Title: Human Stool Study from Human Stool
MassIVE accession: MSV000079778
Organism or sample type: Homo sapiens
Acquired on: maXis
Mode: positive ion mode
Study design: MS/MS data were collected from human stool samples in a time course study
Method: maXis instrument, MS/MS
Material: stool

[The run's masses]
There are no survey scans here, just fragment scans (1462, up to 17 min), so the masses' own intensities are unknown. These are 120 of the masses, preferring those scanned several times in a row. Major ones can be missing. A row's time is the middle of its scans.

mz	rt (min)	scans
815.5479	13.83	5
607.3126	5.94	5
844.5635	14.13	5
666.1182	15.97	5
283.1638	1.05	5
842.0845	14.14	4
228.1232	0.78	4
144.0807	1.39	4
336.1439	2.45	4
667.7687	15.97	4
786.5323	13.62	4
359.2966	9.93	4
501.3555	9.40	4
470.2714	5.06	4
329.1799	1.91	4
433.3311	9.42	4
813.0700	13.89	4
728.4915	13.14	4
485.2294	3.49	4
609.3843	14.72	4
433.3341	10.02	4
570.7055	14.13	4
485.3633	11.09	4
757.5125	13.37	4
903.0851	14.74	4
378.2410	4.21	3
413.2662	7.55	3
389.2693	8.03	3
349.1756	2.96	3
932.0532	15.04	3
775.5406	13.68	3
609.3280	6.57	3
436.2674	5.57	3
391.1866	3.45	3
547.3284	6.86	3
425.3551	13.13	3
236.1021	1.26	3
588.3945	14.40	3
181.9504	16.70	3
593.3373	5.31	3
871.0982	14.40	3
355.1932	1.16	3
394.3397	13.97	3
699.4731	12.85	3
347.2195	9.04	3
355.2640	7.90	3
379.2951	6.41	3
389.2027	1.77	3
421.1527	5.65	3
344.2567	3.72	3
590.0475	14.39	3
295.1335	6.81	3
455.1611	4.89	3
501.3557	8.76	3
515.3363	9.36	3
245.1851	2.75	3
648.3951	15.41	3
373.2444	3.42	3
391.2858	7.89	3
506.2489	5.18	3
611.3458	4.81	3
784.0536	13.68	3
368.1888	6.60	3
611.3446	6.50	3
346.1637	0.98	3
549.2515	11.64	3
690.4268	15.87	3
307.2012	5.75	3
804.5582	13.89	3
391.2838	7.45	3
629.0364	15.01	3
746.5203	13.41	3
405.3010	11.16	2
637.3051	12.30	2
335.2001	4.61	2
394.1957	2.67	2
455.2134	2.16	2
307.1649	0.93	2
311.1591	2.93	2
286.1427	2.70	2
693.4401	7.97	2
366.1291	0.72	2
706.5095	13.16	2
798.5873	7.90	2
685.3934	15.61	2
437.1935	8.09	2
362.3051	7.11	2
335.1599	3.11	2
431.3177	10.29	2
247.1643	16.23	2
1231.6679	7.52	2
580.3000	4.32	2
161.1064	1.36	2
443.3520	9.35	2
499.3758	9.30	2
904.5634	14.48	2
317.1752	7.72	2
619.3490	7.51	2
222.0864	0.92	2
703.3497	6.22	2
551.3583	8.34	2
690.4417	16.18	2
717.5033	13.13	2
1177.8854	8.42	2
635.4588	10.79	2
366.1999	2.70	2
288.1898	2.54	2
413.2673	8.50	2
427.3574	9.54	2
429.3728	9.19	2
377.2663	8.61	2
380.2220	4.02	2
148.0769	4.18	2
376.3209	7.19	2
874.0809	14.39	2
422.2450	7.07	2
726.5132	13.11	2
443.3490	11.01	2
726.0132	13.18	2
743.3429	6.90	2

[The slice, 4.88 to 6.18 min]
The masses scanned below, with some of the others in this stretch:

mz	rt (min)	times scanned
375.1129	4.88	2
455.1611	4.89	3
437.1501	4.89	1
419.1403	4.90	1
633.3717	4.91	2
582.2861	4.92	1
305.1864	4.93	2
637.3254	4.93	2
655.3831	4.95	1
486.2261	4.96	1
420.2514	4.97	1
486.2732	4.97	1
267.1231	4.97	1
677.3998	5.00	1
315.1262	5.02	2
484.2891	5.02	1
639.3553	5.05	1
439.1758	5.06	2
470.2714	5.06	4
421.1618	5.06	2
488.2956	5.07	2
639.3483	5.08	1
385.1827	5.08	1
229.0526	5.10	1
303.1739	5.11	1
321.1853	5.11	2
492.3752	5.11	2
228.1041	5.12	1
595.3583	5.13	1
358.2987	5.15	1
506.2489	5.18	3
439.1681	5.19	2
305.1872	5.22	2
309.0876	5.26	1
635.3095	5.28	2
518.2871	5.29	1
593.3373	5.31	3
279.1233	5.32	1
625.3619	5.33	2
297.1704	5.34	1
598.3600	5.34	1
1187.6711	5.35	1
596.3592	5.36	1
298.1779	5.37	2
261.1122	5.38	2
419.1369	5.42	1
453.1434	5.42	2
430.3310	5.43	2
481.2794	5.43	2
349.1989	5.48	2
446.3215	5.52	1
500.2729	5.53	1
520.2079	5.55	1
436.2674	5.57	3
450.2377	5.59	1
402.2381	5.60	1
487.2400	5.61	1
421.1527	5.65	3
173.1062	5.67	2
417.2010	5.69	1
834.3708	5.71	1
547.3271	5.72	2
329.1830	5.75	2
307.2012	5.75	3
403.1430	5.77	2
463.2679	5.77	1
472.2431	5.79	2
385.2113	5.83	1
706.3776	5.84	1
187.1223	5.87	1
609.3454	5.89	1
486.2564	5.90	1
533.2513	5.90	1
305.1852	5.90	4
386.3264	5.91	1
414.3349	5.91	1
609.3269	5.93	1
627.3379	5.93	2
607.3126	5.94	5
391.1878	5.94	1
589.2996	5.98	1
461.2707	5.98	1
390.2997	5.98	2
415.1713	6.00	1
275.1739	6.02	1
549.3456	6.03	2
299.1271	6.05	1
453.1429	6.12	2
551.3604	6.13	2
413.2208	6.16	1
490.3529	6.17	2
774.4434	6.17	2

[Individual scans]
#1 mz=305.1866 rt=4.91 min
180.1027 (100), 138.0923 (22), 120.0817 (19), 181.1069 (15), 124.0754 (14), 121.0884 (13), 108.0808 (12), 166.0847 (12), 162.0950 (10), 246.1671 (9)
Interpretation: Ion C17H25N2O3+, likely [M+H]+ of C17H24N2O3; structure open. Estimated probability 0.77.
Annotated peaks: m/z 108.0808 C7H10N+; m/z 120.0817 C8H10N+; m/z 121.0884 C8H11N+•; m/z 124.0754 C7H10NO+; m/z 138.0923 C8H12NO+; m/z 180.1027 C10H14NO2+

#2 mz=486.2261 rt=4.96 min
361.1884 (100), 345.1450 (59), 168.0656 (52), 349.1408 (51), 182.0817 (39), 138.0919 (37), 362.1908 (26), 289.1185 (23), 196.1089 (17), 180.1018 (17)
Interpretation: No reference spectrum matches. No formula scored well. Small ions: 138.0919 C8H12NO+.

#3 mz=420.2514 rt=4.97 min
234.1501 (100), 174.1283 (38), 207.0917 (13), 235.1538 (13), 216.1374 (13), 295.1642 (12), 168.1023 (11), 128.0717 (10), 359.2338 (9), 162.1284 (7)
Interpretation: Tentative composition C22H34N3O5+. Estimated probability 0.76.
Annotated peaks: m/z 128.0717 C6H10NO2+; m/z 162.1284 C11H16N+; m/z 168.1023 C9H14NO2+; m/z 174.1283 C12H16N+; m/z 207.0917 C14H11N2+; m/z 216.1374 C14H18NO+; m/z 234.1501 C14H20NO2+; m/z 295.1642 C15H23N2O4+; m/z 359.2338 C21H31N2O3+ loss of CH3NO2

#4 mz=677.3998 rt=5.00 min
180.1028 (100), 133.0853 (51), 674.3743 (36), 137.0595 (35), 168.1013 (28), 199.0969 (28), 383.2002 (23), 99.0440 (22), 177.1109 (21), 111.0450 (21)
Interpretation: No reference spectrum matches. No formula scored well. Small ions: 111.0450 C6H7O2+.

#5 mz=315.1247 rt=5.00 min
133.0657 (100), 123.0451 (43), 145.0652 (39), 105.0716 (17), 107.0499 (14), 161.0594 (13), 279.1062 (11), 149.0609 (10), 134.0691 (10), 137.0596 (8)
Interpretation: Ion C18H19O5+, likely [M+H]+ of C18H18O5; structure open. Estimated probability 0.93. Class: Furanoid lignans.
Annotated peaks: m/z 107.0499 C7H7O+; m/z 123.0451 C7H7O2+; m/z 133.0657 C9H9O+; m/z 137.0596 C8H9O2+; m/z 145.0652 C10H9O+; m/z 149.0609 C9H9O2+; m/z 161.0594 C10H9O2+
Structure candidates for C18H18O5 [M+H]+, most likely first: 5-Hydroxyenterolactone, O=C1OCC(Cc2cccc(O)c2)C1Cc1cc(O)cc(O)c1 (0.21); 4'-Hydroxyenterolactone, O=C1OCC(Cc2ccc(O)c(O)c2)C1Cc1cccc(O)c1 (0.10); 4-Hydroxyenterolactone, O=C1OCC(Cc2cccc(O)c2)C1Cc1ccc(O)c(O)c1 (0.08); 2-Hydroxyenterolactone, O=C1OCC(Cc2cccc(O)c2)C1Cc1cccc(O)c1O (0.04); 6-Hydroxyenterolactone, O=C1OCC(Cc2cccc(O)c2)C1Cc1cc(O)ccc1O (0.04); other (0.53)

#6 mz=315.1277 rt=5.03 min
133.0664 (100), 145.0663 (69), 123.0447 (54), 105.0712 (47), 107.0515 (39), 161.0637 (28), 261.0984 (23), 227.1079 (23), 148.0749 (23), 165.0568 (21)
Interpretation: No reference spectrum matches. No formula scored well. Small ions: 123.0447 C7H7O2+.

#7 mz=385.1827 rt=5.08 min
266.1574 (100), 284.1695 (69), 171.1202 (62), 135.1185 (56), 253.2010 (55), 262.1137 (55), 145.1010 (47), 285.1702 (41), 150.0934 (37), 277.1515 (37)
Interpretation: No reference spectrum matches. No formula scored well. Small ions: 145.1010 C11H13+.

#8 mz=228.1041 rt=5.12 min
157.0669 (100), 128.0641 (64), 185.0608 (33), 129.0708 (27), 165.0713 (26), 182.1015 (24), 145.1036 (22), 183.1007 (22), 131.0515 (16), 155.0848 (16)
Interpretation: Tentative composition C14H14NO2+. The call may need more than this one scan. Much of the strong signal is not assigned to this ion.

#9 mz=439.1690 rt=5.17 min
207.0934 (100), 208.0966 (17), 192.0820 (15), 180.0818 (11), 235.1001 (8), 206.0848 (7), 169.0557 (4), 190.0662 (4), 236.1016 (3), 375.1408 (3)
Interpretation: [M+H]+ of C22H23ClN6O2; a weak lead is CC(O)CCc1nc(Cl)c(CO)n1Cc1ccc(-c2ccccc2-c2nn[nH]n2)cc1 or something close to it. Estimated probability 0.52.
Annotated peaks: m/z 180.0818 C13H10N+; m/z 190.0662 C14H8N+; m/z 192.0820 C14H10N+; m/z 207.0934 C13H16Cl+; m/z 235.1001 C13H16ClN2+
Structure candidates for C22H23ClN6O2 [M+H]+, most likely first: CC(O)CCc1nc(Cl)c(CO)n1Cc1ccc(-c2ccccc2-c2nn[nH]n2)cc1 (0.28); CCCC(O)c1nc(Cl)c(CO)n1Cc1ccc(-c2ccccc2-c2nn[nH]n2)cc1 (0.06); other (0.66)

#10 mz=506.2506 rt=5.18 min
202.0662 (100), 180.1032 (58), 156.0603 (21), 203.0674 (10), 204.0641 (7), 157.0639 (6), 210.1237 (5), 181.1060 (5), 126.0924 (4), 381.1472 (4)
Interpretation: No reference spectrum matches. Ranked ion formulas (unconfirmed): C25H36N3O8+, score 0.09.

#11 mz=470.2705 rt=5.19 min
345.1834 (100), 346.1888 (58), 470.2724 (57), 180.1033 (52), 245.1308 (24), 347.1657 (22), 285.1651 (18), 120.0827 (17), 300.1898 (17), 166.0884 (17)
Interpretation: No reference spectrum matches. No formula scored well.

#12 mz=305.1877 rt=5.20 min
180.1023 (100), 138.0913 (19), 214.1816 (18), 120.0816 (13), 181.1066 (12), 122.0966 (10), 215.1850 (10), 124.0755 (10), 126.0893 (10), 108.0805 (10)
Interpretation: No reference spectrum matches. Ranked ion formulas (unconfirmed): C17H25N2O3+, score 0.11. Small ions: 122.0966 C8H12N+, 120.0816 C8H10N+, 108.0805 C7H10N+.

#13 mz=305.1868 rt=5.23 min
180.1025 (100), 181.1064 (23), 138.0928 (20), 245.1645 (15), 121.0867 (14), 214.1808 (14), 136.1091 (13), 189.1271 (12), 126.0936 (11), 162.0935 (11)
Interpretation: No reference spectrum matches. Ranked ion formulas (unconfirmed): C17H25N2O3+, score 0.31. Losses from the precursor: C2H4O2 to 245.1645. Small ions: 121.0867 C5H13O3+.

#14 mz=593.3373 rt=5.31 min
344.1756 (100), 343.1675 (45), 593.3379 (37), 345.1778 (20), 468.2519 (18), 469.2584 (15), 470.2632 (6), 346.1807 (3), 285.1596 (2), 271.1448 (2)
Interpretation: Ion C33H45N4O6+, likely [M+H]+ of C33H44N4O6; structure open. Estimated probability 0.74. Class: Tetrapyrroles and derivatives.
Annotated peaks: m/z 344.1756 C22H22N3O+; m/z 469.2584 C28H37O6+; m/z 593.3379 precursor
Structure candidates for C33H44N4O6 [M+H]+, most likely first: CCC1=C(C)C(Cc2[nH]c(C=C3N=C(CC4NC(=O)C(C)C4CC)C(C)=C3CCC(=O)O)c(CCC(=O)O)c2C)NC1=O (in silico) (0.16); other (0.84)

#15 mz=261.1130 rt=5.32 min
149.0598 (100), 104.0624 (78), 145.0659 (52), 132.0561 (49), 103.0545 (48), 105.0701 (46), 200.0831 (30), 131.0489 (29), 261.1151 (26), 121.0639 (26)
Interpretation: The ion is C15H17O4+. A better scan would help confirm this. Estimated probability 0.97.
Annotated peaks: m/z 103.0545 C8H7+; m/z 104.0624 C8H8+•; m/z 105.0701 C8H9+; m/z 121.0639 C8H9O+; m/z 131.0489 C9H7O+; m/z 132.0561 C9H8O+•; m/z 145.0659 C10H9O+; m/z 149.0598 C9H9O2+; m/z 200.0831 C13H12O2+•; m/z 261.1151 precursor

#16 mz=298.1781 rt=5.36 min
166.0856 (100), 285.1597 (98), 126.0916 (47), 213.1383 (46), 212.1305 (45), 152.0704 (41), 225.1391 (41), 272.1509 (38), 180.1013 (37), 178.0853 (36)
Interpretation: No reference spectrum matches. No formula scored well.

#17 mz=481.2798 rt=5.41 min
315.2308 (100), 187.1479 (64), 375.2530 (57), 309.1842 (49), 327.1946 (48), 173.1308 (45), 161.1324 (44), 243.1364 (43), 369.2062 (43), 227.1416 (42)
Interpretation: Tentative composition C26H41O8+. Estimated probability 0.76.
Annotated peaks: m/z 161.1324 C12H17+; m/z 187.1479 C14H19+; m/z 227.1416 C16H19O+; m/z 243.1364 C16H19O2+; m/z 315.2308 C21H31O2+; m/z 369.2062 C23H29O4+; m/z 375.2530 C23H35O4+

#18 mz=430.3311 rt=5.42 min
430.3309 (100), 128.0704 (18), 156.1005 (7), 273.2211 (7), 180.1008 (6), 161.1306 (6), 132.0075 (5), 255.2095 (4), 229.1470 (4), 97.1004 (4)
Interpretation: Tentative composition C27H44NO3+.

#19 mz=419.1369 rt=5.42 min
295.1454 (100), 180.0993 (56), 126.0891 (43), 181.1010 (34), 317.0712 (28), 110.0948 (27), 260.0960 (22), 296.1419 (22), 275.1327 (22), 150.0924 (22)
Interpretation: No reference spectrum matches. No formula scored well. Small ions: 150.0924 C9H12NO+.

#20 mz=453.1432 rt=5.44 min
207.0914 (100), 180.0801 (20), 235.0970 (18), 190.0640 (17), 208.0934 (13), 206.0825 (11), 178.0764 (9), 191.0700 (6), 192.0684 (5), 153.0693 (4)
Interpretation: The ion is C22H22ClN6O3+. Estimated probability 0.93.
Annotated peaks: m/z 180.0801 C13H10N+; m/z 206.0825 C11H12NO3+; m/z 207.0914 C14H11N2+

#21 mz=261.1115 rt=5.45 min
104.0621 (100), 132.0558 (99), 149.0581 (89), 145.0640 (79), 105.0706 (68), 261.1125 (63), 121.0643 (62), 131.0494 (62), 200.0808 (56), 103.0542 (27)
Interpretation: The ion is C15H17O4+. Estimated probability 1.00.
Annotated peaks: m/z 103.0542 C8H7+; m/z 104.0621 C8H8+•; m/z 105.0706 C8H9+; m/z 121.0643 C8H9O+; m/z 131.0494 C9H7O+; m/z 132.0558 C9H8O+•; m/z 145.0640 C10H9O+; m/z 261.1125 precursor

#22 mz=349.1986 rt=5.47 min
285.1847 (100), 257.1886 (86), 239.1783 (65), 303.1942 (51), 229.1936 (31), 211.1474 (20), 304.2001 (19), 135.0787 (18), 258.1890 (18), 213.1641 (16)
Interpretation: Ion C20H29O5+, likely [M+H]+ of C20H28O5; structure open. Estimated probability 0.91.
Annotated peaks: m/z 211.1474 C16H19+; m/z 213.1641 C16H21+; m/z 229.1936 C17H25+; m/z 239.1783 C18H23+; m/z 257.1886 C18H25O+ loss of C2H4O4; m/z 285.1847 C19H25O2+ loss of CH2O2 + H2O; m/z 303.1942 C19H27O3+ loss of CH2O2
Structure candidates for C20H28O5 [M+H]+, most likely first: Gibberellin A53, C=C1CC23CC1(O)CCC2C1(C)CCCC(C)(C(=O)O)C1C3C(=O)O (0.14); C=C1CC23CC1CCC2C1(CO)CCCC(C)(C(=O)O)C1C3C(=O)O (0.13); Gibberellin A14, C=C1CC23CC1CCC2C1(C)CCC(O)C(C)(C(=O)O)C1C3C(=O)O (0.08); C=C1CC23CC1CCC2C1(C)CCCC(C)(C(=O)O)C1(O)C3C(=O)O (0.04); other (0.61)

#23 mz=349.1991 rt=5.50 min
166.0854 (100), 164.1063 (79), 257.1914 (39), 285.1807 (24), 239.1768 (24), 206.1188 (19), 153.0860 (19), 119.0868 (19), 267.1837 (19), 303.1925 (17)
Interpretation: The ion is C20H29O5+. A better scan would help confirm this. Much of the strong signal is not assigned to this ion.

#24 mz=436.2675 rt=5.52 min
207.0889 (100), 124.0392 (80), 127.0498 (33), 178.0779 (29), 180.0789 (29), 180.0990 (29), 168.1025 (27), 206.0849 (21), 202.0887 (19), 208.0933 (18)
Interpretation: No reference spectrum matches. No formula scored well. Small ions: 127.0498 C5H7N2O2+.

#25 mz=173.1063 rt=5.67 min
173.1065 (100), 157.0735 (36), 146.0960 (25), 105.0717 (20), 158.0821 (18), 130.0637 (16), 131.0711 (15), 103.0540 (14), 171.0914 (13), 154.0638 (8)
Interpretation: Tentative composition C11H13N2+. A better scan would help confirm this.

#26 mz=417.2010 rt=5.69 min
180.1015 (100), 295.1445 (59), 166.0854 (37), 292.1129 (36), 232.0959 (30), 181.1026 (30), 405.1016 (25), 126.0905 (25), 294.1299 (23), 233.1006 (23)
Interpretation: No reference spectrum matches. No formula scored well.

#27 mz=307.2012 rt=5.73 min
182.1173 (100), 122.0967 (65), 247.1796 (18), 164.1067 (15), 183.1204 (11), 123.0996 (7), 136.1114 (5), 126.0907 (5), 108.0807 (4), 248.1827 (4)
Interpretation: Tentative composition C17H27N2O3+. Estimated probability 0.51.
Annotated peaks: m/z 108.0807 C7H10N+; m/z 122.0967 C8H12N+; m/z 126.0907 C7H12NO+; m/z 136.1114 C9H14N+; m/z 164.1067 C10H14NO+; m/z 182.1173 C10H16NO2+; m/z 247.1796 C15H23N2O+ loss of C2H4O2

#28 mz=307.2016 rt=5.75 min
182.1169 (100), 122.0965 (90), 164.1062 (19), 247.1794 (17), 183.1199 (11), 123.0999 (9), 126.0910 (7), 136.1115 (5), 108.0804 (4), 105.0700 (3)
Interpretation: Tentative composition C17H27N2O3+. Estimated probability 0.51.
Annotated peaks: m/z 122.0965 C8H12N+; m/z 126.0910 C7H12NO+; m/z 136.1115 C9H14N+; m/z 164.1062 C10H14NO+; m/z 182.1169 C10H16NO2+; m/z 247.1794 C15H23N2O+ loss of C2H4O2

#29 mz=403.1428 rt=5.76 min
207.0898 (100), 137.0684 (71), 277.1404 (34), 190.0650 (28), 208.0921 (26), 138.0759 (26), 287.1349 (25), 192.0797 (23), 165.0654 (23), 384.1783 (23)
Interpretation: Tentative composition C22H20ClN6+. Another ion of the same compound would help confirm this.

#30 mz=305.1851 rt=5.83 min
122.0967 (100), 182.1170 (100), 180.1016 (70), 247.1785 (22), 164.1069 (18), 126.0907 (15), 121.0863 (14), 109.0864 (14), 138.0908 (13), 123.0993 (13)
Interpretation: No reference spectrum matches. Ranked ion formulas (unconfirmed): C17H25N2O3+, score 0.19. Small ions: 122.0967 C8H12N+, 121.0863 C5H13O3+.

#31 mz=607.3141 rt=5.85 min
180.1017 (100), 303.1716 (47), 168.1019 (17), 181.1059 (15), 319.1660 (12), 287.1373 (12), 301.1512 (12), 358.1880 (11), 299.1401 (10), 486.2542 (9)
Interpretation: Tentative composition C33H43N4O7+. Estimated probability 0.78. Class: Tetrapyrroles and derivatives.
Annotated peaks: m/z 168.1019 C9H14NO2+; m/z 180.1017 C10H14NO2+; m/z 287.1373 C16H19N2O3+; m/z 299.1401 C17H19N2O3+; m/z 301.1512 C12H21N4O5+; m/z 303.1716 C17H23N2O3+; m/z 319.1660 C17H23N2O4+

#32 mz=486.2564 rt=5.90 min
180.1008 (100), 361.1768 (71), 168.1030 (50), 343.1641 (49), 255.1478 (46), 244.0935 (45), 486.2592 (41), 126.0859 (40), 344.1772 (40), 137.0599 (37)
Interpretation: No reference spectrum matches. No formula scored well. Small ions: 168.1030 C9H14NO2+.

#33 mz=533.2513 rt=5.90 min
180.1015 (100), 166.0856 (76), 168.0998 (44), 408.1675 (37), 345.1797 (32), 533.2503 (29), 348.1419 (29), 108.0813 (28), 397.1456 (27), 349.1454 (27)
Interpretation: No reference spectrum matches. No formula scored well. Small ions: 108.0813 C7H10N+.

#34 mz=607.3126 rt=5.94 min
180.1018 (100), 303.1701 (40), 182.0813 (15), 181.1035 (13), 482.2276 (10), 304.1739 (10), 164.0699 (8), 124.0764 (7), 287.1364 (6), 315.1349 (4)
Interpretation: Ion C33H43N4O7+, likely [M+H]+ of C33H42N4O7; structure open. Estimated probability 0.88.
Annotated peaks: m/z 124.0764 C7H10NO+; m/z 164.0699 C9H10NO2+; m/z 180.1018 C10H14NO2+; m/z 182.0813 C9H12NO3+; m/z 303.1701 C17H23N2O3+; m/z 482.2276 C26H32N3O6+

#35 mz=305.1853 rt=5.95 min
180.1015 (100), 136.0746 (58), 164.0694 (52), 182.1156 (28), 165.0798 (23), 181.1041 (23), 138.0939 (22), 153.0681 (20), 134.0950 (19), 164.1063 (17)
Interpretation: Tentative composition C17H25N2O3+. Possibly formed in the source. Estimated probability 0.55.
Annotated peaks: m/z 136.0746 C8H10NO+; m/z 164.0694 C9H10NO2+; m/z 164.1063 C10H14NO+; m/z 180.1015 C10H14NO2+

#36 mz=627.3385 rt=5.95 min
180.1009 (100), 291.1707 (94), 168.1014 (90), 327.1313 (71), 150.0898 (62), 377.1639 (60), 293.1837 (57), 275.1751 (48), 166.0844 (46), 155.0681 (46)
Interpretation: Ion C33H47N4O8+, likely [M+H]+ of C33H46N4O8; structure open. Estimated probability 0.86. Class: Tetrapyrroles and derivatives. A better scan would help confirm this.
Annotated peaks: m/z 150.0898 C7H10N4+•; m/z 155.0681 C6H9N3O2+•; m/z 168.1014 C9H14NO2+; m/z 180.1009 C10H14NO2+; m/z 275.1751 C16H23N2O2+; m/z 291.1707 C16H23N2O3+; m/z 377.1639 C14H25N4O8+

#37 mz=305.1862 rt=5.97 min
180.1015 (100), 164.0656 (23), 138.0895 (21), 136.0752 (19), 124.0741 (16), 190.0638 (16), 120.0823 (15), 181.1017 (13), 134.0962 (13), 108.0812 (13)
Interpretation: Tentative composition C17H25N2O3+. Possibly formed in the source. Estimated probability 0.51.
Annotated peaks: m/z 108.0812 C7H10N+; m/z 134.0962 C9H12N+; m/z 136.0752 C8H10NO+; m/z 180.1015 C10H14NO2+; m/z 181.1017 C14H13+

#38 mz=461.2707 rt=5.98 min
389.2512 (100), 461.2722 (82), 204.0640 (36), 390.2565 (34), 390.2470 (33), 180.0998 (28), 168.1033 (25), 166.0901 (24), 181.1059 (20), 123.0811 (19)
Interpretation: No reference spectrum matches. No formula scored well. Small ions: 123.0811 C8H11O+.

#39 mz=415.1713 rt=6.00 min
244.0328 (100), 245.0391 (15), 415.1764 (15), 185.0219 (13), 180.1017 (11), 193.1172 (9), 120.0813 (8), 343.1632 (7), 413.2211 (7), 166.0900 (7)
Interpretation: Tentative composition C21H28NaO7+. A better scan would help confirm this. Estimated probability 0.76.
Annotated peaks: m/z 244.0328 C11H9NaO5+•; m/z 415.1764 precursor

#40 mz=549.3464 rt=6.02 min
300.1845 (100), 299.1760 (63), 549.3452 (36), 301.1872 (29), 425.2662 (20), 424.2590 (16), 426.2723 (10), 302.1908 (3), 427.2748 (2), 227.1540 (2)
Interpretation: Tentative composition C32H45N4O4+. A better scan would help confirm this. Estimated probability 0.67.
Annotated peaks: m/z 299.1760 C18H23N2O2+; m/z 300.1845 C18H24N2O2+•; m/z 424.2590 C25H34N3O3+; m/z 425.2662 C27H37O4+; m/z 426.2723 C25H36N3O3+; m/z 549.3452 precursor

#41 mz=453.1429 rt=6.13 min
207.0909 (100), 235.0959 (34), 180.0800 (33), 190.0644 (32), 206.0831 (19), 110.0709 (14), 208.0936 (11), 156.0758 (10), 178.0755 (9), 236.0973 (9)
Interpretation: Ion C22H22ClN6O3+, likely [M+H]+ of C22H21ClN6O3; structure open. Estimated probability 0.90.
Annotated peaks: m/z 110.0709 C5H8N3+; m/z 156.0758 C6H10N3O2+; m/z 180.0800 C13H10N+; m/z 190.0644 C14H8N+
Structure candidates for C22H21ClN6O3 [M+H]+, most likely first: CC(O)CCc1nc(Cl)c(C(=O)O)n1Cc1ccc(-c2ccccc2-c2nn[nH]n2)cc1 (in silico) (0.09); CCCC(O)c1nc(Cl)c(C(=O)O)n1Cc1ccc(-c2ccccc2-c2nn[nH]n2)cc1 (in silico) (0.03); other (0.88)

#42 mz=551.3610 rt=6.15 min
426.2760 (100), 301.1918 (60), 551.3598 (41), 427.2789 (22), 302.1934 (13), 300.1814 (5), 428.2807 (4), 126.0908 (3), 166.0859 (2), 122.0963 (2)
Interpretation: Tentative composition C32H47N4O4+. Estimated probability 0.50.
Annotated peaks: m/z 301.1918 C18H25N2O2+; m/z 551.3598 precursor

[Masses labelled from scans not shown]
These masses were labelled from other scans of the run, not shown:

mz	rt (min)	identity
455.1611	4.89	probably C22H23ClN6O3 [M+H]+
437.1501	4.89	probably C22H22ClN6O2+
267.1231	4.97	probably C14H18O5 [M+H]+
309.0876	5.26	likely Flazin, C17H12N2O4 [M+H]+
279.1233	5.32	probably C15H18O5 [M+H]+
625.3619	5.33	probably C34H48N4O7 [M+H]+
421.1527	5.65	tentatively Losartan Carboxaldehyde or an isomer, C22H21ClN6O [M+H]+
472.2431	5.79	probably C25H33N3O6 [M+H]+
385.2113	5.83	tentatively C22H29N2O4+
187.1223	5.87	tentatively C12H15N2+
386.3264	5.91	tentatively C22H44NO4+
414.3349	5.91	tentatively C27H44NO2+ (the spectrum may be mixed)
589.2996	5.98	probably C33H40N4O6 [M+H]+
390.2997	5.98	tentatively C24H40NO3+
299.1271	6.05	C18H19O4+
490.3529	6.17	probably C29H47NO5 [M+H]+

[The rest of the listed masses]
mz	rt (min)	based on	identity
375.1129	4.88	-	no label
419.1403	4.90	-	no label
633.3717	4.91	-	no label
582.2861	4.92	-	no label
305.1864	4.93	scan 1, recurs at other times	probably C17H24N2O3 [M+H]+ (perhaps background, or a peak's tail)
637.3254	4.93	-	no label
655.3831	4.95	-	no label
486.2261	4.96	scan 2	no label
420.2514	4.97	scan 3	tentatively C22H34N3O5+
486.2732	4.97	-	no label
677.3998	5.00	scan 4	no label
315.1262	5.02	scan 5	probably C18H18O5 [M+H]+
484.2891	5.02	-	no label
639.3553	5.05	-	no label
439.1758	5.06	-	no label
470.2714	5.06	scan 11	no label
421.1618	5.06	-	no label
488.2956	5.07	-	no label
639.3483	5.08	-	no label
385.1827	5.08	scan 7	no label
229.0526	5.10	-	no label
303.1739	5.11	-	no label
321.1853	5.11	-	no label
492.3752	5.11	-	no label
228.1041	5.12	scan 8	tentatively C14H14NO2+ (the spectrum may be mixed)
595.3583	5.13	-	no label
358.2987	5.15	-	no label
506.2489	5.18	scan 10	no label
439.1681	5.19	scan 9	tentatively CC(O)CCc1nc(Cl)c(CO)n1Cc1ccc(-c2ccccc2-c2nn[nH]n2)cc1 or an isomer, C22H23ClN6O2 [M+H]+
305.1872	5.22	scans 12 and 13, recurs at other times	no label (perhaps background, or a peak's tail)
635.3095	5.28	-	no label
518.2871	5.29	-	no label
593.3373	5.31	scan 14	probably C33H44N4O6 [M+H]+
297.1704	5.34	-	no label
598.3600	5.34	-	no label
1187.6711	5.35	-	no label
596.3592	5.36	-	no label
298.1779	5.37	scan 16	no label
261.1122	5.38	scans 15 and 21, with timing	probably [M+H-H2O]+ of the molecule that gives 279.1233 (C15H18O5)
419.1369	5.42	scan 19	no label
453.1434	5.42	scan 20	C22H22ClN6O3+
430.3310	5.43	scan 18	tentatively C27H44NO3+
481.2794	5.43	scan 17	tentatively C26H41O8+
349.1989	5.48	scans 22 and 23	probably C20H28O5 [M+H]+
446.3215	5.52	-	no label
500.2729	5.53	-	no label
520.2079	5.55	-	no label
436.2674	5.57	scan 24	no label
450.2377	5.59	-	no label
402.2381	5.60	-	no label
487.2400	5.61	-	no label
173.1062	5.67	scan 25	tentatively C11H13N2+
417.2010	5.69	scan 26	no label
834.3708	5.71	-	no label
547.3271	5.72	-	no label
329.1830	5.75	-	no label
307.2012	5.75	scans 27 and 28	tentatively C17H27N2O3+
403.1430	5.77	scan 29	tentatively C22H20ClN6+
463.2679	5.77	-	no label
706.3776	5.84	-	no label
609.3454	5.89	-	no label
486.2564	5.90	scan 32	no label
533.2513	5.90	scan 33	no label
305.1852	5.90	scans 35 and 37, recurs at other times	tentatively C17H25N2O3+ (perhaps background, or a peak's tail)
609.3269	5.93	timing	probably [M+H-H2O]+ of the molecule that gives 627.3379 (C33H46N4O8)
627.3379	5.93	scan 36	probably C33H46N4O8 [M+H]+
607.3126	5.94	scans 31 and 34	probably C33H42N4O7 [M+H]+
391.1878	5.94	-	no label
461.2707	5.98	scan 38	no label
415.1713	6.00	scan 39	tentatively C21H28NaO7+
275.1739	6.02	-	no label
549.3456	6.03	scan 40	tentatively C32H45N4O4+
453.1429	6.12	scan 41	probably C22H21ClN6O3 [M+H]+
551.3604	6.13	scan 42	tentatively C32H47N4O4+
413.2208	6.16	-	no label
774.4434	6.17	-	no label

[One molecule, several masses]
- At 5.32 min, 2 masses probably come from one molecule, C15H18O5: 279.1233 [M+H]+ and 261.1122 [M+H-H2O]+.
- At 5.93 min, 2 masses probably come from one molecule, C33H46N4O8: 627.3379 [M+H]+ and 609.3269 [M+H-H2O]+.